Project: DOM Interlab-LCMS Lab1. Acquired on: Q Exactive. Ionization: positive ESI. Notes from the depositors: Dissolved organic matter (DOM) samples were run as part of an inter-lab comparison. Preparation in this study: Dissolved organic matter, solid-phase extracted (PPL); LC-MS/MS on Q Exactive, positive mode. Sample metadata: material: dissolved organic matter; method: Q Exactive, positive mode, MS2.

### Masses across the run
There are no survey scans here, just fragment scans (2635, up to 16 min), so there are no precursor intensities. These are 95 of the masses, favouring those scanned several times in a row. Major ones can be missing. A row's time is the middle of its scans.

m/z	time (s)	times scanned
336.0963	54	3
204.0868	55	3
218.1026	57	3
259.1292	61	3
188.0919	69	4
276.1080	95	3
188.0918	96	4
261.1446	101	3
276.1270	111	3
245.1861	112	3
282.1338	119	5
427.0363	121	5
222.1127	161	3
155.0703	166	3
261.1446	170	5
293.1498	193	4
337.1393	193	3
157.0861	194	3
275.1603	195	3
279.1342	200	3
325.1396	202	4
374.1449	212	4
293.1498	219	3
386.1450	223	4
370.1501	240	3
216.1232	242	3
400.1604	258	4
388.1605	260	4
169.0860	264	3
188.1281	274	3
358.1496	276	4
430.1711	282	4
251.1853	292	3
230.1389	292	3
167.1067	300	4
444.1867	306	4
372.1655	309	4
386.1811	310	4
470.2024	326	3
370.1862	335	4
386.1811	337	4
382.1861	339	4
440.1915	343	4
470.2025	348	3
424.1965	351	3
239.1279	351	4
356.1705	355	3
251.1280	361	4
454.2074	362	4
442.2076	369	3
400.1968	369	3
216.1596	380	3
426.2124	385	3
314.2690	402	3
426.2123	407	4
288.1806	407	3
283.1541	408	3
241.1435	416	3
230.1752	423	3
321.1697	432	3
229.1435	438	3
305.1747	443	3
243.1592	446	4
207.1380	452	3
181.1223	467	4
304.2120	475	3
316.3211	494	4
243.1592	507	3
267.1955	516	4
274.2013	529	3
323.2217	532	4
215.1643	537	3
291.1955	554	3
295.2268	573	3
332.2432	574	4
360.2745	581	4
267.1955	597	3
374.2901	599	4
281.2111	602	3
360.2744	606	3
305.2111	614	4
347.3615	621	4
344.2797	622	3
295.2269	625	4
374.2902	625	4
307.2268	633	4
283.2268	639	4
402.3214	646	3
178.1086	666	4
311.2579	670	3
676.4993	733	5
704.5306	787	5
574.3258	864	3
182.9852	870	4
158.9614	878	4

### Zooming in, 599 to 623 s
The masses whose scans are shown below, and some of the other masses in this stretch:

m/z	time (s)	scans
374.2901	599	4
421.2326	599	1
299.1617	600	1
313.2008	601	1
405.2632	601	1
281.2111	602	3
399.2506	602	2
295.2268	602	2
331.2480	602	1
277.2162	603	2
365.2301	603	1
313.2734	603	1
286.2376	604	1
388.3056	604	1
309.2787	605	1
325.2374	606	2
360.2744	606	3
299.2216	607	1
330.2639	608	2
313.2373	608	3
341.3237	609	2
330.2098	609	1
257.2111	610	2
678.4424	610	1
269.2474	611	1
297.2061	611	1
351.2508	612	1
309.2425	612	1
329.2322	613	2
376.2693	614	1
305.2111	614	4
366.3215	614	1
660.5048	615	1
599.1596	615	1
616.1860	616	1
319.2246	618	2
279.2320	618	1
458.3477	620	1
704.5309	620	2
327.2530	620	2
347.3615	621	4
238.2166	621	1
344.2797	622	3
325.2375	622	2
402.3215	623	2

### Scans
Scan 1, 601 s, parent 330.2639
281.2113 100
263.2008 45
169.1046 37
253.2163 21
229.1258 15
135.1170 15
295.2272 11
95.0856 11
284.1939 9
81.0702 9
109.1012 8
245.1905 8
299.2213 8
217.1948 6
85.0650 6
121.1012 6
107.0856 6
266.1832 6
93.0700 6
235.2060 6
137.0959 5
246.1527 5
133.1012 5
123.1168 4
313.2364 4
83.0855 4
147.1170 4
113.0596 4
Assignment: C18H36NO4+; most likely C18H32O4 as [M+NH4]+. No structure assigned. (p = 0.99).
Assigned peaks: m/z 81.0702 C6H9+; m/z 85.0650 C5H9O+; m/z 93.0700 C7H9+; m/z 95.0856 C7H11+; m/z 107.0856 C8H11+; m/z 109.1012 C8H13+; m/z 123.1168 C9H15+; m/z 133.1012 C10H13+; m/z 135.1170 C10H15+; m/z 137.0959 C9H13O+; m/z 217.1948 C16H25+; m/z 235.2060 C16H27O+; m/z 245.1905 C17H25O+; m/z 253.2163 C16H29O2+; m/z 263.2008 C17H27O2+; m/z 281.2113 C17H29O3+; m/z 295.2272 C18H31O3+; m/z 299.2213 C17H31O4+

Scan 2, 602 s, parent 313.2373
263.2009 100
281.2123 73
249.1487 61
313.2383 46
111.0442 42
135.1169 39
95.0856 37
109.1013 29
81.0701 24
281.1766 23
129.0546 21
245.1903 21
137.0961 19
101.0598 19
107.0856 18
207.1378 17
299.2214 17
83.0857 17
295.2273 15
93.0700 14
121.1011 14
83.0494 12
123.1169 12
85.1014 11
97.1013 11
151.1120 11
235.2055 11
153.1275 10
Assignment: Elutes with scan 1, and the two masses fit one molecule, C18H32O4, as [M+NH4]+ there and [M+H]+ here. So this ion is probably C18H33O4+.
Assigned peaks: m/z 81.0701 C6H9+; m/z 83.0494 C5H7O+; m/z 83.0857 C6H11+; m/z 85.1014 C6H13+; m/z 93.0700 C7H9+; m/z 95.0856 C7H11+; m/z 97.1013 C7H13+; m/z 101.0598 C5H9O2+; m/z 107.0856 C8H11+; m/z 109.1013 C8H13+; m/z 111.0442 C6H7O2+; m/z 123.1169 C9H15+; m/z 129.0546 C6H9O3+; m/z 135.1169 C10H15+; m/z 137.0961 C9H13O+; m/z 151.1120 C10H15O+; m/z 153.1275 C10H17O+; m/z 235.2055 C16H27O+; m/z 245.1903 C17H25O+; m/z 263.2009 C17H27O2+; m/z 281.2123 C17H29O3+; m/z 295.2273 C18H31O3+; m/z 299.2214 C17H31O4+; m/z 313.2383 C18H33O4+ (precursor)

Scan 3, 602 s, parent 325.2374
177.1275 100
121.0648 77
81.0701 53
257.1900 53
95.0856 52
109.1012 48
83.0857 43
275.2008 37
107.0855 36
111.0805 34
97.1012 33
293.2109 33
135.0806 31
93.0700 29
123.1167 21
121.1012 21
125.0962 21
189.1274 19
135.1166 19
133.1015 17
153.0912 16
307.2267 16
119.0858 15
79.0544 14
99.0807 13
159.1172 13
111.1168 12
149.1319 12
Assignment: Composition C19H33O4+; not identified further. (p = 1.00).
Assigned peaks: m/z 79.0544 C6H7+; m/z 81.0701 C6H9+; m/z 83.0857 C6H11+; m/z 93.0700 C7H9+; m/z 95.0856 C7H11+; m/z 97.1012 C7H13+; m/z 99.0807 C6H11O+; m/z 107.0855 C8H11+; m/z 109.1012 C8H13+; m/z 111.0805 C7H11O+; m/z 111.1168 C8H15+; m/z 119.0858 C9H11+; m/z 121.0648 C8H9O+; m/z 123.1167 C9H15+; m/z 125.0962 C8H13O+; m/z 133.1015 C10H13+; m/z 135.0806 C9H11O+; m/z 135.1166 C10H15+; m/z 149.1319 C11H17+; m/z 153.0912 C9H13O2+; m/z 159.1172 C12H15+; m/z 177.1275 C12H17O+; m/z 257.1900 C18H25O+; m/z 275.2008 C18H27O2+; m/z 293.2109 C18H29O3+; m/z 307.2267 C19H31O3+

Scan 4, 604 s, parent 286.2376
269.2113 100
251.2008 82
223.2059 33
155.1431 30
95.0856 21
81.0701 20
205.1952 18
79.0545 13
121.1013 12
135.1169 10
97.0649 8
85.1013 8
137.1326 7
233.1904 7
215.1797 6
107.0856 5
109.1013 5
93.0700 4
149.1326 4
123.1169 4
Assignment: Composition C16H32NO3+; not identified further. (p = 1.00).
Assigned peaks: m/z 79.0545 C6H7+; m/z 81.0701 C6H9+; m/z 85.1013 C6H13+; m/z 93.0700 C7H9+; m/z 95.0856 C7H11+; m/z 97.0649 C6H9O+; m/z 107.0856 C8H11+; m/z 109.1013 C8H13+; m/z 135.1169 C10H15+; m/z 137.1326 C10H17+; m/z 149.1326 C11H17+; m/z 155.1431 C10H19O+; m/z 205.1952 C15H25+; m/z 215.1797 C16H23+; m/z 223.2059 C15H27O+; m/z 233.1904 C16H25O+; m/z 251.2008 C16H27O2+; m/z 269.2113 C16H29O3+

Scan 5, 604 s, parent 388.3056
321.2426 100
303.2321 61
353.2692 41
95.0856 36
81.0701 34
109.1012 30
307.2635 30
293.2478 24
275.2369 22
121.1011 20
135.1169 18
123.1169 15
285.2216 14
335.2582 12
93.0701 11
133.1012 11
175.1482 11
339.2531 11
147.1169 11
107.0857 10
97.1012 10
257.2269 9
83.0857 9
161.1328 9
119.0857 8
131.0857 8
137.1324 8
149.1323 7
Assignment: Composition C21H42NO5+; not identified further. (p = 1.00).
Assigned peaks: m/z 81.0701 C6H9+; m/z 83.0857 C6H11+; m/z 93.0701 C7H9+; m/z 95.0856 C7H11+; m/z 97.1012 C7H13+; m/z 107.0857 C8H11+; m/z 109.1012 C8H13+; m/z 119.0857 C9H11+; m/z 123.1169 C9H15+; m/z 131.0857 C10H11+; m/z 133.1012 C10H13+; m/z 135.1169 C10H15+; m/z 137.1324 C10H17+; m/z 147.1169 C11H15+; m/z 149.1323 C11H17+; m/z 161.1328 C12H17+; m/z 175.1482 C13H19+; m/z 257.2269 C19H29+; m/z 275.2369 C19H31O+; m/z 285.2216 C20H29O+; m/z 293.2478 C19H33O2+; m/z 303.2321 C20H31O2+; m/z 307.2635 C20H35O2+; m/z 321.2426 C20H33O3+; m/z 335.2582 C21H35O3+; m/z 339.2531 C20H35O4+; m/z 353.2692 C21H37O4+

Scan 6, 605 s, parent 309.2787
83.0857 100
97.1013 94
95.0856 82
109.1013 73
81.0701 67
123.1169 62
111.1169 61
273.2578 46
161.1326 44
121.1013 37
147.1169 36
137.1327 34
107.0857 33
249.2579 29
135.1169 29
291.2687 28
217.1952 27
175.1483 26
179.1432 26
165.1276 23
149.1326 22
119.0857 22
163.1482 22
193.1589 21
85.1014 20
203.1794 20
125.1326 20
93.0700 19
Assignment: Composition C20H37O2+; not identified further. (p = 1.00).
Assigned peaks: m/z 81.0701 C6H9+; m/z 83.0857 C6H11+; m/z 85.1014 C6H13+; m/z 93.0700 C7H9+; m/z 95.0856 C7H11+; m/z 97.1013 C7H13+; m/z 107.0857 C8H11+; m/z 109.1013 C8H13+; m/z 111.1169 C8H15+; m/z 119.0857 C9H11+; m/z 123.1169 C9H15+; m/z 125.1326 C9H17+; m/z 135.1169 C10H15+; m/z 137.1327 C10H17+; m/z 147.1169 C11H15+; m/z 149.1326 C11H17+; m/z 161.1326 C12H17+; m/z 163.1482 C12H19+; m/z 165.1276 C11H17O+; m/z 179.1432 C12H19O+; m/z 193.1589 C13H21O+; m/z 249.2579 C18H33+; m/z 273.2578 C20H33+; m/z 291.2687 C20H35O+

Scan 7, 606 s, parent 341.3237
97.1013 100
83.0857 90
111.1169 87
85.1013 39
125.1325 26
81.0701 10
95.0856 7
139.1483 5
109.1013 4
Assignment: C22H45S+; most likely C22H44S as [M+H]+. No structure assigned. (p = 0.84).
Assigned peaks: m/z 81.0701 C6H9+; m/z 83.0857 C6H11+; m/z 85.1013 C6H13+; m/z 95.0856 C7H11+; m/z 97.1013 C7H13+; m/z 111.1169 C8H15+; m/z 125.1325 C9H17+; m/z 139.1483 C10H19+

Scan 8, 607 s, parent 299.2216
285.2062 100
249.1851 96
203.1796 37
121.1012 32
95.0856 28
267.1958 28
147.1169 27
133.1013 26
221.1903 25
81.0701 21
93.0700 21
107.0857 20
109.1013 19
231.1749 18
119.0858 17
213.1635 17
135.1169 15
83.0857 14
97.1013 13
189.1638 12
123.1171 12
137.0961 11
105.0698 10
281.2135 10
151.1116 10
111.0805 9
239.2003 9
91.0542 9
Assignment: A weak lead: FA 16:2;O2 methyl ester, C17H30O4, [M+H]+. (p = 0.54).
Assigned peaks: m/z 81.0701 C6H9+; m/z 83.0857 C6H11+; m/z 91.0542 C7H7+; m/z 93.0700 C7H9+; m/z 95.0856 C7H11+; m/z 97.1013 C7H13+; m/z 105.0698 C8H9+; m/z 107.0857 C8H11+; m/z 109.1013 C8H13+; m/z 111.0805 C7H11O+; m/z 119.0858 C9H11+; m/z 123.1171 C9H15+; m/z 133.1013 C10H13+; m/z 135.1169 C10H15+; m/z 137.0961 C9H13O+; m/z 147.1169 C11H15+; m/z 151.1116 C10H15O+; m/z 189.1638 C14H21+; m/z 203.1796 C15H23+; m/z 213.1635 C16H21+; m/z 221.1903 C15H25O+; m/z 231.1749 C16H23O+; m/z 239.2003 C15H27O2+; m/z 249.1851 C16H25O2+; m/z 267.1958 C16H27O3+; m/z 285.2062 C16H29O4+

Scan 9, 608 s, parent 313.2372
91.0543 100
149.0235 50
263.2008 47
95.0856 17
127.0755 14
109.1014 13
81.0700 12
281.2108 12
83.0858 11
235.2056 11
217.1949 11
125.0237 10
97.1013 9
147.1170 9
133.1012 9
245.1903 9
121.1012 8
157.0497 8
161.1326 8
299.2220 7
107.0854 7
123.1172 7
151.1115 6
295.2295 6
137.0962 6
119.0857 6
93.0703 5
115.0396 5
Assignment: Elutes with scan 1, and together they fit one molecule, C18H32O4, as [M+NH4]+ there and [M+H]+ here. A weak lead: FA 17:2;O2 methyl ester, C18H32O4, [M+H]+. (p = 0.52).
Assigned peaks: m/z 81.0700 C6H9+; m/z 83.0858 C6H11+; m/z 91.0543 C7H7+; m/z 93.0703 C7H9+; m/z 95.0856 C7H11+; m/z 97.1013 C7H13+; m/z 107.0854 C8H11+; m/z 109.1014 C8H13+; m/z 115.0396 C5H7O3+; m/z 119.0857 C9H11+; m/z 123.1172 C9H15+; m/z 125.0237 C6H5O3+; m/z 127.0755 C7H11O2+; m/z 133.1012 C10H13+; m/z 137.0962 C9H13O+; m/z 147.1170 C11H15+; m/z 151.1115 C10H15O+; m/z 157.0497 C7H9O4+; m/z 161.1326 C12H17+; m/z 217.1949 C16H25+; m/z 235.2056 C16H27O+; m/z 245.1903 C17H25O+; m/z 263.2008 C17H27O2+; m/z 281.2108 C17H29O3+; m/z 299.2220 C17H31O4+

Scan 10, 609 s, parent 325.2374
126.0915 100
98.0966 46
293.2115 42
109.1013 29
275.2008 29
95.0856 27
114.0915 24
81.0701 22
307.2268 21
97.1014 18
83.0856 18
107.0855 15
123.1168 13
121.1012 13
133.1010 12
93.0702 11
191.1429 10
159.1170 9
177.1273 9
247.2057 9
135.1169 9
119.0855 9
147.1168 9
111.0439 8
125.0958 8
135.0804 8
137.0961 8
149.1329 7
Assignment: Composition C19H33O4+; not identified further. (p = 1.00).
Assigned peaks: m/z 81.0701 C6H9+; m/z 83.0856 C6H11+; m/z 93.0702 C7H9+; m/z 95.0856 C7H11+; m/z 97.1014 C7H13+; m/z 107.0855 C8H11+; m/z 109.1013 C8H13+; m/z 111.0439 C6H7O2+; m/z 119.0855 C9H11+; m/z 123.1168 C9H15+; m/z 125.0958 C8H13O+; m/z 133.1010 C10H13+; m/z 135.0804 C9H11O+; m/z 135.1169 C10H15+; m/z 137.0961 C9H13O+; m/z 147.1168 C11H15+; m/z 149.1329 C11H17+; m/z 159.1170 C12H15+; m/z 177.1273 C12H17O+; m/z 191.1429 C13H19O+; m/z 247.2057 C17H27O+; m/z 275.2008 C18H27O2+; m/z 293.2115 C18H29O3+; m/z 307.2268 C19H31O3+

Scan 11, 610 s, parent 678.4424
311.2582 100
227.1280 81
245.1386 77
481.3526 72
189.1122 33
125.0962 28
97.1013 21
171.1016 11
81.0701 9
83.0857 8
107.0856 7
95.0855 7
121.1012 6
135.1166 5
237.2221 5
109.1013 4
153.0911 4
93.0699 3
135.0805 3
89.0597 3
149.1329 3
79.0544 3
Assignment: C34H64NO12+; most likely C34H60O12 as [M+NH4]+. No structure assigned. (p = 0.96).
Assigned peaks: m/z 81.0701 C6H9+; m/z 83.0857 C6H11+; m/z 95.0855 C7H11+; m/z 97.1013 C7H13+; m/z 107.0856 C8H11+; m/z 109.1013 C8H13+; m/z 125.0962 C8H13O+; m/z 135.1166 C10H15+; m/z 171.1016 C9H15O3+; m/z 189.1122 C9H17O4+; m/z 227.1280 C12H19O4+; m/z 237.2221 C16H29O+; m/z 245.1386 C12H21O5+; m/z 311.2582 C19H35O3+; m/z 481.3526 C28H49O6+

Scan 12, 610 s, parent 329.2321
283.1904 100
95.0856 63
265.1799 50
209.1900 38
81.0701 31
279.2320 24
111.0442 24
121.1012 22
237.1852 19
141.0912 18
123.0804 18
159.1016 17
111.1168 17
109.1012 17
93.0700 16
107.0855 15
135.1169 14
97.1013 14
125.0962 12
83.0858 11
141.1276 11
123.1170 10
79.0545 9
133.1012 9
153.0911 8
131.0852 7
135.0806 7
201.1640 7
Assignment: C18H33O5+; most likely C18H32O5 as [M+H]+. No structure assigned. (p = 0.84).
Assigned peaks: m/z 79.0545 C6H7+; m/z 81.0701 C6H9+; m/z 83.0858 C6H11+; m/z 93.0700 C7H9+; m/z 95.0856 C7H11+; m/z 97.1013 C7H13+; m/z 107.0855 C8H11+; m/z 109.1012 C8H13+; m/z 111.0442 C6H7O2+; m/z 111.1168 C8H15+; m/z 123.0804 C8H11O+; m/z 123.1170 C9H15+; m/z 125.0962 C8H13O+; m/z 131.0852 C10H11+; m/z 133.1012 C10H13+; m/z 135.0806 C9H11O+; m/z 135.1169 C10H15+; m/z 141.0912 C8H13O2+; m/z 141.1276 C9H17O+; m/z 153.0911 C9H13O2+; m/z 159.1016 C8H15O3+; m/z 201.1640 C15H21+; m/z 209.1900 C14H25O+; m/z 237.1852 C15H25O2+; m/z 265.1799 C16H25O3+; m/z 283.1904 C16H27O4+

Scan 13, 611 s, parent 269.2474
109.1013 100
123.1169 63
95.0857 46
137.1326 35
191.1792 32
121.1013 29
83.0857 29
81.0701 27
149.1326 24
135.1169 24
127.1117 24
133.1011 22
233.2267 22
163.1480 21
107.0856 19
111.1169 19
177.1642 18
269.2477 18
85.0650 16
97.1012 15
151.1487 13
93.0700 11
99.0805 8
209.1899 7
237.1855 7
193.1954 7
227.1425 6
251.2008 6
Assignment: C17H33O2+; most likely C17H32O2 as [M+H]+. No structure assigned. (p = 0.82).
Assigned peaks: m/z 81.0701 C6H9+; m/z 83.0857 C6H11+; m/z 85.0650 C5H9O+; m/z 93.0700 C7H9+; m/z 95.0857 C7H11+; m/z 97.1012 C7H13+; m/z 99.0805 C6H11O+; m/z 107.0856 C8H11+; m/z 109.1013 C8H13+; m/z 111.1169 C8H15+; m/z 123.1169 C9H15+; m/z 127.1117 C8H15O+; m/z 133.1011 C10H13+; m/z 135.1169 C10H15+; m/z 137.1326 C10H17+; m/z 151.1487 C11H19+; m/z 191.1792 C14H23+; m/z 193.1954 C14H25+; m/z 209.1899 C14H25O+; m/z 233.2267 C17H29+; m/z 269.2477 C17H33O2+ (precursor)

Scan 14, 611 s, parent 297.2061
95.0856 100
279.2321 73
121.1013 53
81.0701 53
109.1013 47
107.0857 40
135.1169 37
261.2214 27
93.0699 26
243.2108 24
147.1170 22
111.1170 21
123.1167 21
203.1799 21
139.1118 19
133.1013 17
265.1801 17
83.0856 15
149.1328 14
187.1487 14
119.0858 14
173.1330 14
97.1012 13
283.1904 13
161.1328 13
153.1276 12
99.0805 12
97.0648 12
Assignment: Composition C17H29O4+; not identified further. (p = 0.96).
Assigned peaks: m/z 81.0701 C6H9+; m/z 83.0856 C6H11+; m/z 93.0699 C7H9+; m/z 95.0856 C7H11+; m/z 97.0648 C6H9O+; m/z 97.1012 C7H13+; m/z 99.0805 C6H11O+; m/z 107.0857 C8H11+; m/z 109.1013 C8H13+; m/z 111.1170 C8H15+; m/z 119.0858 C9H11+; m/z 123.1167 C9H15+; m/z 133.1013 C10H13+; m/z 135.1169 C10H15+; m/z 139.1118 C9H15O+; m/z 147.1170 C11H15+; m/z 149.1328 C11H17+; m/z 153.1276 C10H17O+; m/z 161.1328 C12H17+; m/z 187.1487 C14H19+; m/z 203.1799 C15H23+; m/z 265.1801 C16H25O3+; m/z 283.1904 C16H27O4+

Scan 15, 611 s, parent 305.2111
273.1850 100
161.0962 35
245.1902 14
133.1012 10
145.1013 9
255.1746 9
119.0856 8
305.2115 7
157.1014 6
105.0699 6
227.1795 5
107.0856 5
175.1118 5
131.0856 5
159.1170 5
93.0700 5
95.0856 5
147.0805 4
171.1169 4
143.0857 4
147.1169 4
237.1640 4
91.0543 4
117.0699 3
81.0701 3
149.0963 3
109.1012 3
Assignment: Composition C19H29O3+; not identified further. (p = 1.00).
Assigned peaks: m/z 93.0700 C7H9+; m/z 95.0856 C7H11+; m/z 105.0699 C8H9+; m/z 107.0856 C8H11+; m/z 119.0856 C9H11+; m/z 131.0856 C10H11+; m/z 133.1012 C10H13+; m/z 143.0857 C11H11+; m/z 145.1013 C11H13+; m/z 147.0805 C10H11O+; m/z 147.1169 C11H15+; m/z 157.1014 C12H13+; m/z 159.1170 C12H15+; m/z 161.0962 C11H13O+; m/z 171.1169 C13H15+; m/z 175.1118 C12H15O+; m/z 227.1795 C17H23+; m/z 245.1902 C17H25O+; m/z 255.1746 C18H23O+; m/z 273.1850 C18H25O2+; m/z 305.2115 C19H29O3+ (precursor)

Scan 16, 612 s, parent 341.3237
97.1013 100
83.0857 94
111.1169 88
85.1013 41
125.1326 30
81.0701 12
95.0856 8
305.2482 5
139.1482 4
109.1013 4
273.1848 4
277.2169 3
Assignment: C22H45S+; most likely C22H44S as [M+H]+. No structure assigned. (p = 0.84).
Assigned peaks: m/z 81.0701 C6H9+; m/z 83.0857 C6H11+; m/z 85.1013 C6H13+; m/z 95.0856 C7H11+; m/z 97.1013 C7H13+; m/z 109.1013 C8H13+; m/z 111.1169 C8H15+; m/z 125.1326 C9H17+; m/z 139.1482 C10H19+

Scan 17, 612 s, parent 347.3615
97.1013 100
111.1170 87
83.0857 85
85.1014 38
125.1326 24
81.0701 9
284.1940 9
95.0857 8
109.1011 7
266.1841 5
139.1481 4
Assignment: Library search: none. No formula scored well. Low-mass fragments fit 125.1326 C9H17+, 111.1170 C8H15+, 109.1011 C8H13+, 97.1013 C7H13+, 95.0857 C7H11+, 85.1014 C6H13+, 83.0857 C6H11+, 81.0701 C6H9+.

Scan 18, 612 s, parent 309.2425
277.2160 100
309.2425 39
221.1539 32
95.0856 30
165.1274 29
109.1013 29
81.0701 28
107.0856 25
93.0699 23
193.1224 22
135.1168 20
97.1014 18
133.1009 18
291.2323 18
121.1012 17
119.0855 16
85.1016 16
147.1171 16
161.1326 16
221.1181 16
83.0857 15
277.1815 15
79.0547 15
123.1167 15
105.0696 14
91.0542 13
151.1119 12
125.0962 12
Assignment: Composition C19H33O3+; not identified further. (p = 1.00). Class: Fatty Acyls.
Assigned peaks: m/z 79.0547 C6H7+; m/z 81.0701 C6H9+; m/z 83.0857 C6H11+; m/z 85.1016 C6H13+; m/z 91.0542 C7H7+; m/z 93.0699 C7H9+; m/z 95.0856 C7H11+; m/z 97.1014 C7H13+; m/z 105.0696 C8H9+; m/z 107.0856 C8H11+; m/z 109.1013 C8H13+; m/z 119.0855 C9H11+; m/z 123.1167 C9H15+; m/z 125.0962 C8H13O+; m/z 133.1009 C10H13+; m/z 135.1168 C10H15+; m/z 147.1171 C11H15+; m/z 151.1119 C10H15O+; m/z 161.1326 C12H17+; m/z 165.1274 C11H17O+; m/z 193.1224 C12H17O2+; m/z 221.1539 C14H21O2+; m/z 277.2160 C18H29O2+; m/z 291.2323 C19H31O2+; m/z 309.2425 C19H33O3+ (precursor)

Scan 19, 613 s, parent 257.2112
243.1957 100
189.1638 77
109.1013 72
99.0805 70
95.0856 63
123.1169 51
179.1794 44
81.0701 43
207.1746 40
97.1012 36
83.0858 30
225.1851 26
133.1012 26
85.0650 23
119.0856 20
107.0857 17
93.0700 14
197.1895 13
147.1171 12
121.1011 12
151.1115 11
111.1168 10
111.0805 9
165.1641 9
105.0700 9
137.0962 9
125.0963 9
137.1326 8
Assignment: Composition C15H29O3+; not identified further. (p = 1.00).
Assigned peaks: m/z 81.0701 C6H9+; m/z 83.0858 C6H11+; m/z 85.0650 C5H9O+; m/z 93.0700 C7H9+; m/z 95.0856 C7H11+; m/z 97.1012 C7H13+; m/z 99.0805 C6H11O+; m/z 105.0700 C8H9+; m/z 107.0857 C8H11+; m/z 109.1013 C8H13+; m/z 111.0805 C7H11O+; m/z 111.1168 C8H15+; m/z 119.0856 C9H11+; m/z 123.1169 C9H15+; m/z 125.0963 C8H13O+; m/z 133.1012 C10H13+; m/z 137.0962 C9H13O+; m/z 137.1326 C10H17+; m/z 165.1641 C12H21+; m/z 179.1794 C13H23+; m/z 189.1638 C14H21+; m/z 197.1895 C13H25O+; m/z 207.1746 C14H23O+; m/z 225.1851 C14H25O2+; m/z 243.1957 C14H27O3+

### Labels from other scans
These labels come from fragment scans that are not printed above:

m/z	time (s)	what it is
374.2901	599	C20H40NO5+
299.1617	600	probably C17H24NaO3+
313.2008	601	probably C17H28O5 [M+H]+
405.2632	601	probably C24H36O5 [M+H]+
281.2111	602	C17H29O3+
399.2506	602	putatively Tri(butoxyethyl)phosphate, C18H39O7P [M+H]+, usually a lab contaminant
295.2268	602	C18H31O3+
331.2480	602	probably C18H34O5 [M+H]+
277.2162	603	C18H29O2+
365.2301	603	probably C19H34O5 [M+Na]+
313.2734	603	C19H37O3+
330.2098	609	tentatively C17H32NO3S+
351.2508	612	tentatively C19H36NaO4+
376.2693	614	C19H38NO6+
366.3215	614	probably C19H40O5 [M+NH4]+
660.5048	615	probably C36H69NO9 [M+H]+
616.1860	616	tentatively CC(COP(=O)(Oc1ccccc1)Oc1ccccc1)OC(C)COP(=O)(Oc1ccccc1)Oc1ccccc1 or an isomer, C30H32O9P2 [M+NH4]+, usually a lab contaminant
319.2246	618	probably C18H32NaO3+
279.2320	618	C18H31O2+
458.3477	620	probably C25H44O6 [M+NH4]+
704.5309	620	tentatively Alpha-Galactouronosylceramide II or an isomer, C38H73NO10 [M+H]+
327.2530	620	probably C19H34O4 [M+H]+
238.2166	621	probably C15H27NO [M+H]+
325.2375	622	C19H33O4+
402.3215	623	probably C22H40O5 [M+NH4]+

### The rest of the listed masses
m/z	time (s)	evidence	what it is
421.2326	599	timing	probably [M+Na]+ of the molecule that gives 399.2506 (putatively Tri(butoxyethyl)phosphate), usually a lab contaminant
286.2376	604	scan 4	C16H32NO3+
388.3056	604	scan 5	C21H42NO5+
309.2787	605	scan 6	C20H37O2+
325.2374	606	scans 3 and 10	C19H33O4+
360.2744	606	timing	probably [M+NH4]+ of the molecule that gives 365.2301 (C19H34O5)
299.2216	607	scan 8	tentatively FA 16:2;O2 methyl ester, C17H30O4 [M+H]+
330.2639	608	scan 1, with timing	probably [M+NH4]+ of the molecule that gives 313.2373 (tentatively FA 17:2;O2 methyl ester)
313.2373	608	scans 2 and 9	tentatively FA 17:2;O2 methyl ester, C18H32O4 [M+H]+
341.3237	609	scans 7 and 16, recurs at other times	probably C22H44S [M+H]+ (perhaps background, or a peak's tail)
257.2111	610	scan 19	C15H29O3+
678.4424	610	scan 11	probably C34H60O12 [M+NH4]+
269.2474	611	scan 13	probably C17H32O2 [M+H]+
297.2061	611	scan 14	C17H29O4+
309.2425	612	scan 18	C19H33O3+
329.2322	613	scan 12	probably C18H32O5 [M+H]+
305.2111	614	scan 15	C19H29O3+
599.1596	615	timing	probably [M+H]+ of the molecule that gives 616.1860 (C30H32O9P2), usually a lab contaminant
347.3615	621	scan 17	unassigned
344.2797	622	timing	probably [M+NH4]+ of the molecule that gives 327.2530 (C19H34O4)

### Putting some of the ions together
- At 602 s, 2 masses probably come from one molecule, putatively Tri(butoxyethyl)phosphate (C18H39O7P), usually a lab contaminant: 399.2506 [M+H]+ and 421.2326 [M+Na]+.
- At 603 s, 2 masses probably come from one molecule, C19H34O5: 365.2301 [M+Na]+ and 360.2744 [M+NH4]+.
- At 608 s, 2 masses probably come from one molecule, tentatively FA 17:2;O2 methyl ester (C18H32O4): 313.2373 [M+H]+ and 330.2639 [M+NH4]+.
- At 616 s, 2 masses probably come from one molecule, tentatively CC(COP(=O)(Oc1ccccc1)Oc1ccccc1)OC(C)COP(=O)(Oc1ccccc1)Oc1ccccc1 or an isomer (C30H32O9P2), usually a lab contaminant: 616.1860 [M+NH4]+ and 599.1596 [M+H]+.
- At 620 s, 2 masses probably come from one molecule, C19H34O4: 327.2530 [M+H]+ and 344.2797 [M+NH4]+.